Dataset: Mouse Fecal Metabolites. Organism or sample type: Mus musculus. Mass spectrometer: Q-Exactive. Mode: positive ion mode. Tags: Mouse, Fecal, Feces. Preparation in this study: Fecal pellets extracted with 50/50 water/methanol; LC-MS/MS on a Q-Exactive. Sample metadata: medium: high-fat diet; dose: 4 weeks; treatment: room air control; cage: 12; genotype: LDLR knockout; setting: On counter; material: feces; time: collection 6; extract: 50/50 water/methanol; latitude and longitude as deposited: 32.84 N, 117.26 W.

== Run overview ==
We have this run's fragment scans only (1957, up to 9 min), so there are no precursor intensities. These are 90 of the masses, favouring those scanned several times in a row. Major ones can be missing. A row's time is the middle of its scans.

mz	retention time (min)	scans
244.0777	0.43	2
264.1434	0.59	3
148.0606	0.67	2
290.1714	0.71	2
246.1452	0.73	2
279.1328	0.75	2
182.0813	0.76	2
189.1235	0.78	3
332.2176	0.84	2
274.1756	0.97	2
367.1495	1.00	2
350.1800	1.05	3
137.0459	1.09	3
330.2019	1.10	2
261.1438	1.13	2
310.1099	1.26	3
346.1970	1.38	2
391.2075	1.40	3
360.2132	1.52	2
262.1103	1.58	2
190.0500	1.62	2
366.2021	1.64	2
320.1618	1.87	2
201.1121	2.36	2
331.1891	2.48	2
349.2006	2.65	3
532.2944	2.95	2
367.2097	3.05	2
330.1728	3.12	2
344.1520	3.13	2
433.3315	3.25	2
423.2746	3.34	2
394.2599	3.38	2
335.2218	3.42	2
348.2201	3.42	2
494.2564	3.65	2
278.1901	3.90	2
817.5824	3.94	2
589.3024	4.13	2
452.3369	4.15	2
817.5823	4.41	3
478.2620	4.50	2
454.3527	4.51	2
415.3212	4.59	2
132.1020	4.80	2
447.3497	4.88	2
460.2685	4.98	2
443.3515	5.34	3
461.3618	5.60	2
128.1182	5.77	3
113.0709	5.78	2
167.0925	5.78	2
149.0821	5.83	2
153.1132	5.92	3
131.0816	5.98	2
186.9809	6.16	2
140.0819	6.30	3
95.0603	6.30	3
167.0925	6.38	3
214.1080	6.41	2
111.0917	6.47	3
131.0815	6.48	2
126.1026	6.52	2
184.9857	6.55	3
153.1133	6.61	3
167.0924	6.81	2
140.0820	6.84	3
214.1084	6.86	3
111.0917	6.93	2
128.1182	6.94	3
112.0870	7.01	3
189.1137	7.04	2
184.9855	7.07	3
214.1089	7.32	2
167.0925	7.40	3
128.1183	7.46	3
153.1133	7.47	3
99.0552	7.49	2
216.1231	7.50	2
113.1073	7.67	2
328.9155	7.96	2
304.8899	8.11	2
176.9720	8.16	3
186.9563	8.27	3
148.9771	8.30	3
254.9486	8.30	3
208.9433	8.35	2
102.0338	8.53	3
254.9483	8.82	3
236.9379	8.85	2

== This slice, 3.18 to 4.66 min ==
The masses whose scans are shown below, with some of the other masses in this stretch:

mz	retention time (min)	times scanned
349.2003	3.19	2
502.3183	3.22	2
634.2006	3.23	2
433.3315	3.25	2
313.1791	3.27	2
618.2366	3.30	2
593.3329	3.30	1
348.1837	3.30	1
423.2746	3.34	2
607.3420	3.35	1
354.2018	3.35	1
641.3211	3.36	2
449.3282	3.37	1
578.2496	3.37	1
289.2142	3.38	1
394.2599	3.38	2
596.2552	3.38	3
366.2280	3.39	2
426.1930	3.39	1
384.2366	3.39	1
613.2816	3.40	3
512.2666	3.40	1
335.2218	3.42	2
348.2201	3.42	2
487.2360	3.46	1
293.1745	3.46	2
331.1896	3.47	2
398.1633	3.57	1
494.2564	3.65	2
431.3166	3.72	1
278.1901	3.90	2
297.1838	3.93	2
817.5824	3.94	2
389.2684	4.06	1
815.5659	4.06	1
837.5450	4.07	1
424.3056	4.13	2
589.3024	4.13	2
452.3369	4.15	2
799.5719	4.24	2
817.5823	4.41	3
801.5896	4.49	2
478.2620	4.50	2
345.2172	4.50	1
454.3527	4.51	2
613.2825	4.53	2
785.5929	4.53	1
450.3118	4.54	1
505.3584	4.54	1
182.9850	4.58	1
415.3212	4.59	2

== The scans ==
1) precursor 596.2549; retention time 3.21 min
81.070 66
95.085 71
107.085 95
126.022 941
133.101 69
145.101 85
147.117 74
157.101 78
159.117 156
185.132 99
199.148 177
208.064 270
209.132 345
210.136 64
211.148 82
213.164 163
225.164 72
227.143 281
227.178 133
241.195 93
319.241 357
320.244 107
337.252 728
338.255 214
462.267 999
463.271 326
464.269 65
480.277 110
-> [M+H]+ of C26H45NO10S2; a weak lead is 3-Sulfocholyltaurine, CC(CCC(=O)NCCS(=O)(=O)O)C1CCC2C3C(O)CC4CC(OS(=O)(=O)O)CCC4(C)C3CC(O)C12C or something close to it. Likely class: Steroids and steroid derivatives.
Possible structures for C26H45NO10S2 [M+H]+ (probability):
3-Sulfocholyltaurine, CC(CCC(=O)NCCS(=O)(=O)O)C1CCC2C3C(O)CC4CC(OS(=O)(=O)O)CCC4(C)C3CC(O)C12C (0.40)
CC(CCC(=O)NCCS(=O)(=O)O)C1CCC2C3C(OS(=O)(=O)O)CC4CC(O)CCC4(C)C3CC(O)C12C (0.13)
CC(CCC(=O)NCCS(=O)(=O)O)C1CCC2C3C(OS(=O)(=O)O)C(O)C4CC(O)CCC4(C)C3CCC12C (0.06)
something else (0.41)
Fragment ions:
81.070 C6H9+
95.085 C7H11+
107.085 C8H11+
126.022 C2H8NO3S+
133.101 C10H13+
145.101 C11H13+
147.117 C11H15+
157.101 C12H13+
159.117 C12H15+
185.132 C14H17+
199.148 C15H19+
208.064 C7H14NO4S+
209.132 C16H17+
211.148 C16H19+
213.164 C16H21+
225.164 C17H21+
227.143 C16H19O+
227.178 C17H23+
241.195 C18H25+
319.241 C24H31+
337.252 C24H33O+
462.267 C22H40NO9+ (C4H6OS2 lost)
480.277 C22H42NO10+ (C4H4S2 lost)

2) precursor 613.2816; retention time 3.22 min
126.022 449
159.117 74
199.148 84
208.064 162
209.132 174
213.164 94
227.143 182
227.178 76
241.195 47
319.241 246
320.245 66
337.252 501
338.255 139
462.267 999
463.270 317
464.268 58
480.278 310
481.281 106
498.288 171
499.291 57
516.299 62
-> [M+NH4]+ of C26H45NO10S2; a weak lead is 3-Sulfocholyltaurine, CC(CCC(=O)NCCS(=O)(=O)O)C1CCC2C3C(O)CC4CC(OS(=O)(=O)O)CCC4(C)C3CC(O)C12C or something close to it. Likely class: Steroids and steroid derivatives.
Possible structures for C26H45NO10S2 [M+NH4]+ (probability):
3-Sulfocholyltaurine, CC(CCC(=O)NCCS(=O)(=O)O)C1CCC2C3C(O)CC4CC(OS(=O)(=O)O)CCC4(C)C3CC(O)C12C (0.28)
CC(CCC(=O)NCCS(=O)(=O)O)C1CCC2C3C(OS(=O)(=O)O)CC4CC(O)CCC4(C)C3CC(O)C12C (0.14)
CC(CCC(=O)NCCS(=O)(=O)O)C1CCC2C3C(O)CC4CC(O)CCC4(C)C3CC(OS(=O)(=O)O)C12C (in silico) (0.03)
something else (0.55)
Fragment ions:
126.022 C2H8NO3S+
159.117 C12H15+
199.148 C15H19+
208.064 C7H14NO4S+
213.164 C16H21+
227.143 C16H19O+
227.178 C17H23+
241.195 C18H25+
462.267 C22H40NO9+ (C4H9NOS2 lost)
464.268 C22H42NO7S+ (C4H7NO3S lost)
498.288 C23H48NO6S2+ (C3HNO4 lost)
516.299 C26H46NO7S+ (H3NO3S lost)

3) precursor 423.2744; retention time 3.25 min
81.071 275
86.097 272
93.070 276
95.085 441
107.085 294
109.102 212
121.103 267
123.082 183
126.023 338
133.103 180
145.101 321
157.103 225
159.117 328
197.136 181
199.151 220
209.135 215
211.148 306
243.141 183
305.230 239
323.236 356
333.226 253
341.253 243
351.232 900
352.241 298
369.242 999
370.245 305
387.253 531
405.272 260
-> Precursor loses 2 H2O to 387.253, 3 H2O to 369.242. By mass alone: 159.117 C12H15+, 145.101 C11H13+, 109.102 C8H13+, 107.085 C8H11+, 95.085 C7H11+, 93.070 C7H9+, 86.097 C5H12N+, 81.071 C6H9+.

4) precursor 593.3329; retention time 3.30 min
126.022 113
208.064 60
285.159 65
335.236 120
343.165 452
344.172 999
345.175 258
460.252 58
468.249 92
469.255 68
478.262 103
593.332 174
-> C33H45N4O6+; most likely C33H44N4O6 as [M+H]+. No structure assigned. Likely class: Tetrapyrroles and derivatives.
Possible structures for C33H44N4O6 [M+H]+ (probability):
CCC1=C(C)C(Cc2[nH]c(C=C3N=C(CC4NC(=O)C(C)C4CC)C(C)=C3CCC(=O)O)c(CCC(=O)O)c2C)NC1=O (in silico) (0.16)
something else (0.84)
Fragment ions:
285.159 C17H21N2O2+
335.236 C24H31O+
343.165 C19H23N2O4+
344.172 C19H24N2O4+•
468.249 C26H34N3O5+ (C7H11NO lost)
593.332 precursor

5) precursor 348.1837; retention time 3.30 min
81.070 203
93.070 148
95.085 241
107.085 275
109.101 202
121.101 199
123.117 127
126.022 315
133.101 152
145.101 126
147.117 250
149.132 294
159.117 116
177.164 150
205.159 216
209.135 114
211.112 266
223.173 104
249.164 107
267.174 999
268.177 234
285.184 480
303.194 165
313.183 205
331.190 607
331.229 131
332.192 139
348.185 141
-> By mass alone: 159.117 C12H15+, 149.132 C11H17+, 147.117 C11H15+, 145.101 C11H13+, 133.101 C10H13+, 123.117 C9H15+, 121.101 C9H13+, 109.101 C8H13+, 107.085 C8H11+, 95.085 C7H11+, 93.070 C7H9+, 81.070 C6H9+.

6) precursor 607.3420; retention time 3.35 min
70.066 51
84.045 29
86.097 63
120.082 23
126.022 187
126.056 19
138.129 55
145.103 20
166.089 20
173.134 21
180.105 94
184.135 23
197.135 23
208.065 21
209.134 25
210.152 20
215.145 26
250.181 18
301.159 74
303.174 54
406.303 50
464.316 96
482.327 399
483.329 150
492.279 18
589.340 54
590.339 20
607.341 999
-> By mass alone: 120.082 C8H10N+, 86.097 C5H12N+, 84.045 C4H6NO+, 70.066 C4H8N+.

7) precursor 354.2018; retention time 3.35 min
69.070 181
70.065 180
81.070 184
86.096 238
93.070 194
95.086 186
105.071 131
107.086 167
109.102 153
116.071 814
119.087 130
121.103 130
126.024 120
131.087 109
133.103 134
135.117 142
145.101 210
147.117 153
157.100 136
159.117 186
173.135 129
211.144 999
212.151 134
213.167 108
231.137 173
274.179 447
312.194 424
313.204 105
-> C17H28N3O5+; most likely C17H27N3O5 as [M+H]+. No structure assigned.
Fragment ions:
69.070 C5H9+
70.065 C4H8N+
81.070 C6H9+
86.096 C5H12N+
93.070 C7H9+
95.086 C7H11+
105.071 C8H9+
107.086 C8H11+
109.102 C8H13+
116.071 C5H10NO2+
135.117 C10H15+
145.101 C11H13+
147.117 C11H15+
157.100 C12H13+ (C5H15N3O5 lost)
159.117 C12H15+ (C5H13N3O5 lost)
211.144 C11H19N2O2+ (C6H9NO3 lost)
231.137 C15H19O2+ (C2H9N3O3 lost)

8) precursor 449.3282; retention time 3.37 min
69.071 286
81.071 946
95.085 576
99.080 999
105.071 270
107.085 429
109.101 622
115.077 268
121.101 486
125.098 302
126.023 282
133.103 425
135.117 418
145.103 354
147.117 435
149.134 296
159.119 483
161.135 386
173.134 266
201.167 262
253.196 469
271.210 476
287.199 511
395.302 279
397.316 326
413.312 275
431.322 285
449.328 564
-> By mass alone: 147.117 C11H15+, 135.117 C10H15+, 121.101 C9H13+, 109.101 C8H13+, 107.085 C8H11+, 105.071 C8H9+, 95.085 C7H11+, 81.071 C6H9+, 69.071 C5H9+.

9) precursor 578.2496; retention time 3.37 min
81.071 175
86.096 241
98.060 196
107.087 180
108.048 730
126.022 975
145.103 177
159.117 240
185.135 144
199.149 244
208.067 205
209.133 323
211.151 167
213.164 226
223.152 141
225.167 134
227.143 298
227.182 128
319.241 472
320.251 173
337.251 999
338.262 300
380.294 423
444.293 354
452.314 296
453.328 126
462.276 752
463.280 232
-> By mass alone: 159.117 C12H15+, 107.087 C8H11+, 86.096 C5H12N+, 81.071 C6H9+.

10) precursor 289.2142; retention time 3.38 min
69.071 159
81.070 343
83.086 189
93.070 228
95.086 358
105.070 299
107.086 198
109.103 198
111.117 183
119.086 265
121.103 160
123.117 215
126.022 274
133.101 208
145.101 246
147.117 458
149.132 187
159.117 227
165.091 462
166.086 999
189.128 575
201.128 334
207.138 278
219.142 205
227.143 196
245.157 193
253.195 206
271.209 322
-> Tentative composition C19H29O2+. A better scan would help confirm this.
Fragment ions:
69.071 C5H9+
81.070 C6H9+
83.086 C6H11+
93.070 C7H9+ (C12H20O2 lost)
95.086 C7H11+ (C12H18O2 lost)
105.070 C8H9+ (C11H20O2 lost)
107.086 C8H11+ (C11H18O2 lost)
111.117 C8H15+ (C11H14O2 lost)
119.086 C9H11+ (C10H18O2 lost)
123.117 C9H15+ (C10H14O2 lost)
133.101 C10H13+ (C9H16O2 lost)
145.101 C11H13+ (C8H16O2 lost)
147.117 C11H15+ (C8H14O2 lost)
149.132 C11H17+ (C8H12O2 lost)
159.117 C12H15+ (C7H14O2 lost)
165.091 C10H13O2+ (C9H16 lost)
189.128 C13H17O+ (C6H12O lost)
201.128 C14H17O+ (C5H12O lost)
207.138 C13H19O2+ (C6H10 lost)
227.143 C16H19O+
253.195 C19H25+ (2 H2O lost)

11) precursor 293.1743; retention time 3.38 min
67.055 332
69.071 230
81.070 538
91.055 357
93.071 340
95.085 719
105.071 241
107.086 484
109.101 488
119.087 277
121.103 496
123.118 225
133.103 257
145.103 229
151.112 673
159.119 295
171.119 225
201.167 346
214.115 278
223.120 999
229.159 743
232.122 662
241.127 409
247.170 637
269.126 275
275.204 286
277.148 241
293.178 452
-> The ion is C17H25O4+.
Fragment ions:
67.055 C5H7+
69.071 C5H9+
81.070 C6H9+
91.055 C7H7+
93.071 C7H9+
95.085 C7H11+ (C10H14O4 lost)
105.071 C8H9+ (C9H16O4 lost)
107.086 C8H11+ (C9H14O4 lost)
109.101 C8H13+ (C9H12O4 lost)
123.118 C9H15+ (C8H10O4 lost)
151.112 C10H15O+ (C7H10O3 lost)
229.159 C16H21O+ (CH2O2 + H2O lost)
247.170 C16H23O2+ (CH2O2 lost)

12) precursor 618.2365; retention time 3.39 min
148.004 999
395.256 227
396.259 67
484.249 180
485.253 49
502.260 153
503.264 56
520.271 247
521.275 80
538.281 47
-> [M+Na]+ of C26H45NO10S2; a weak lead is 3-Sulfocholyltaurine, CC(CCC(=O)NCCS(=O)(=O)O)C1CCC2C3C(O)CC4CC(OS(=O)(=O)O)CCC4(C)C3CC(O)C12C or something close to it. Likely class: Steroids and steroid derivatives.
Possible structures for C26H45NO10S2 [M+Na]+ (probability):
3-Sulfocholyltaurine, CC(CCC(=O)NCCS(=O)(=O)O)C1CCC2C3C(O)CC4CC(OS(=O)(=O)O)CCC4(C)C3CC(O)C12C (0.14)
CC(CCC(=O)NCCS(=O)(=O)O)C1CCC2C3C(OS(=O)(=O)O)CC4CC(O)CCC4(C)C3CC(O)C12C (0.09)
CC(CCC(=O)NCCS(=O)(=O)O)C1CCC2C3C(OS(=O)(=O)O)C(O)C4CC(O)CCC4(C)C3CCC12C (0.07)
something else (0.70)
Fragment ions:
520.271 C26H43NNaO6S+ (H2O4S lost)
538.281 C26H45NNaO7S+ (SO3 lost)

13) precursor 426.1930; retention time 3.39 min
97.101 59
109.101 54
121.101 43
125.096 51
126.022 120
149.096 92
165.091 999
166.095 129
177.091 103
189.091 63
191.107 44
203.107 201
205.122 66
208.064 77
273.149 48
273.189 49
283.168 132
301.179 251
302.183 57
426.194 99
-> C21H32NO6S+; most likely C21H31NO6S as [M+H]+. No structure assigned.
Fragment ions:
97.101 C7H13+
109.101 C8H13+
121.101 C9H13+
125.096 C8H13O+
126.022 C2H8NO3S+
149.096 C10H13O+
165.091 C10H13O2+
177.091 C11H13O2+
189.091 C12H13O2+
191.107 C12H15O2+
203.107 C13H15O2+
205.122 C13H17O2+
208.064 C7H14NO4S+
273.149 C17H21O3+ (C4H11NO3S lost)
273.189 C15H29O2S+ (C6H3NO4 lost)
283.168 C19H23O2+
301.179 C19H25O3+ (C2H7NO3S lost)
426.194 precursor

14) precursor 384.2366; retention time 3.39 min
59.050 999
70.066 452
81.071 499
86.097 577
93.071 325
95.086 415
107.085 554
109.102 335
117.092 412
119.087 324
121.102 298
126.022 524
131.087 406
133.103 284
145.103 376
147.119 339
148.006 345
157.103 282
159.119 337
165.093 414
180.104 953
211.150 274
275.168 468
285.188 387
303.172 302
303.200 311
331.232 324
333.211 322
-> The ion is C20H34NO6+. A better scan would help confirm this.

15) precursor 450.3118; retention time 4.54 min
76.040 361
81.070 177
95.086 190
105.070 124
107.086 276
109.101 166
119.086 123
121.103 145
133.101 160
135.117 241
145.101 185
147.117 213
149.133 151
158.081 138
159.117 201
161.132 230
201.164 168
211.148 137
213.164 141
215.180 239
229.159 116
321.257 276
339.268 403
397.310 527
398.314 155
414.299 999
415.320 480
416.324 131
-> By mass alone: 161.132 C12H17+, 159.117 C12H15+, 149.133 C11H17+, 147.117 C11H15+, 145.101 C11H13+, 135.117 C10H15+, 133.101 C10H13+, 119.086 C9H11+, 109.101 C8H13+, 107.086 C8H11+, 105.070 C8H9+, 95.086 C7H11+, 81.070 C6H9+, 76.040 C2H6NO2+.

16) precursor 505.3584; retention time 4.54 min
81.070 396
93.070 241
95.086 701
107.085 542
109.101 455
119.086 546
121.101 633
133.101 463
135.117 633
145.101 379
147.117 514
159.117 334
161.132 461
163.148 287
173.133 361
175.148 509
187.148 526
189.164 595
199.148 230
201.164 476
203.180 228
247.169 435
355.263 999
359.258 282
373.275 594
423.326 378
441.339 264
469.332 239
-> By mass alone: 173.133 C13H17+, 163.148 C12H19+, 161.132 C12H17+, 159.117 C12H15+, 147.117 C11H15+, 145.101 C11H13+, 135.117 C10H15+, 133.101 C10H13+, 121.101 C9H13+, 119.086 C9H11+, 109.101 C8H13+, 107.085 C8H11+, 95.086 C7H11+, 93.070 C7H9+, 81.070 C6H9+.

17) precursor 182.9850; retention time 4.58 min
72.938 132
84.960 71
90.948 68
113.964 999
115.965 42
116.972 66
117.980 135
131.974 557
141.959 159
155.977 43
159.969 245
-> Likely inorganic or metal-containing ion.

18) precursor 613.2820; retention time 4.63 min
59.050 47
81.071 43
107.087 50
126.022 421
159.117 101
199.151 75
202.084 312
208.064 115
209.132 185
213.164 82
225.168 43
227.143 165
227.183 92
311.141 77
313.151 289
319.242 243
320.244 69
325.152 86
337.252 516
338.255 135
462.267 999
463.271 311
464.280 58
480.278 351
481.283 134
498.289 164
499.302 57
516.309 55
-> [M+NH4]+ of C26H45NO10S2; a weak lead is 3-Sulfocholyltaurine, CC(CCC(=O)NCCS(=O)(=O)O)C1CCC2C3C(O)CC4CC(OS(=O)(=O)O)CCC4(C)C3CC(O)C12C or something close to it. Likely class: Steroids and steroid derivatives.
Possible structures for C26H45NO10S2 [M+NH4]+ (probability):
3-Sulfocholyltaurine, CC(CCC(=O)NCCS(=O)(=O)O)C1CCC2C3C(O)CC4CC(OS(=O)(=O)O)CCC4(C)C3CC(O)C12C (0.28)
CC(CCC(=O)NCCS(=O)(=O)O)C1CCC2C3C(OS(=O)(=O)O)CC4CC(O)CCC4(C)C3CC(O)C12C (0.14)
CC(CCC(=O)NCCS(=O)(=O)O)C1CCC2C3C(O)CC4CC(O)CCC4(C)C3CC(OS(=O)(=O)O)C12C (in silico) (0.03)
something else (0.55)
Fragment ions:
59.050 C3H7O+
81.071 C6H9+
107.087 C8H11+
126.022 C2H8NO3S+
159.117 C12H15+
199.151 C12H23S+
208.064 C7H14NO4S+
213.164 C16H21+
225.168 C14H25S+
227.143 C16H19O+
227.183 C14H27S+
462.267 C22H40NO9+ (C4H9NOS2 lost)
498.289 C23H48NO6S2+ (C3HNO4 lost)

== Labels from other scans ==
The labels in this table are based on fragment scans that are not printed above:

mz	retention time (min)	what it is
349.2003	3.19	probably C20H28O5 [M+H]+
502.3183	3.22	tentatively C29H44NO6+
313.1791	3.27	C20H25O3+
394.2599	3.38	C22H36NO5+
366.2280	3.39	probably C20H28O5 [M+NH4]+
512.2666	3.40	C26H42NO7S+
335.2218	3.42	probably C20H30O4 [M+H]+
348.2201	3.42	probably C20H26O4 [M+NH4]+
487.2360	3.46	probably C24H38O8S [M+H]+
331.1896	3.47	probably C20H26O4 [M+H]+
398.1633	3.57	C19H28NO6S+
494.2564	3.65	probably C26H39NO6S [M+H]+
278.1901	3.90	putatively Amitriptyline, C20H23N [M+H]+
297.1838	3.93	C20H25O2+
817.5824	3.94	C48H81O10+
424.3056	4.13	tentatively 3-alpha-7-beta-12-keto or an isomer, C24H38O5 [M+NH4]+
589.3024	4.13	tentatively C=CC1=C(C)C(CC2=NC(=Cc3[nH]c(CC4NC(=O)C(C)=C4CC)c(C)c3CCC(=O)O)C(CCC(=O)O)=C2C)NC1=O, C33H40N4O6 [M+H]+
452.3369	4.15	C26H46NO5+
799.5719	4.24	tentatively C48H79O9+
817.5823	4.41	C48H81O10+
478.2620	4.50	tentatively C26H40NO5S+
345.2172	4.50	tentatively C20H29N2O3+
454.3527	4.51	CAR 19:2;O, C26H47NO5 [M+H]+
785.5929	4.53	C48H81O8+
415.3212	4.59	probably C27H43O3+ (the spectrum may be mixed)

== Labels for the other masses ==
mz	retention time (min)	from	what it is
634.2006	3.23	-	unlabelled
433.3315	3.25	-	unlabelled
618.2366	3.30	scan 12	tentatively 3-Sulfocholyltaurine or an isomer, C26H45NO10S2 [M+Na]+
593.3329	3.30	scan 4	probably C33H44N4O6 [M+H]+
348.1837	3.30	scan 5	unlabelled
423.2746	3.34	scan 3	unlabelled
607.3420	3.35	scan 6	unlabelled
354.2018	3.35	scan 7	probably C17H27N3O5 [M+H]+
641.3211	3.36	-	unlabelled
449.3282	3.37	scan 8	unlabelled
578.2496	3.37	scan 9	unlabelled
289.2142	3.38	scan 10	tentatively C19H29O2+
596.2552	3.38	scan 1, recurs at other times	tentatively 3-Sulfocholyltaurine or an isomer, C26H45NO10S2 [M+H]+ (perhaps background, or a peak's tail)
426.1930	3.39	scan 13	probably C21H31NO6S [M+H]+
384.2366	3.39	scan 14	probably C20H34NO6+
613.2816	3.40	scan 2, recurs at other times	tentatively 3-Sulfocholyltaurine or an isomer, C26H45NO10S2 [M+NH4]+ (perhaps background, or a peak's tail)
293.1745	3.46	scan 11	C17H25O4+
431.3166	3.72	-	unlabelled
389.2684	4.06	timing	probably [M+H-H2O]+ of the molecule that gives 424.3056 (tentatively 3-alpha-7-beta-12-keto or an isomer)
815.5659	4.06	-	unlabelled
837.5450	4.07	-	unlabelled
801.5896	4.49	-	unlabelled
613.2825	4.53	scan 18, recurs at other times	tentatively 3-Sulfocholyltaurine or an isomer, C26H45NO10S2 [M+NH4]+ (perhaps background, or a peak's tail)
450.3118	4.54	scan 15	unlabelled
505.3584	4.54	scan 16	unlabelled
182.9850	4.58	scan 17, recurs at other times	probably an inorganic or metal-containing ion (perhaps background, or a peak's tail)

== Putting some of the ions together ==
- At 4.13 min, 2 masses probably come from one molecule, tentatively 3-alpha-7-beta-12-keto or an isomer (C24H38O5): 424.3056 [M+NH4]+ and 389.2684 [M+H-H2O]+.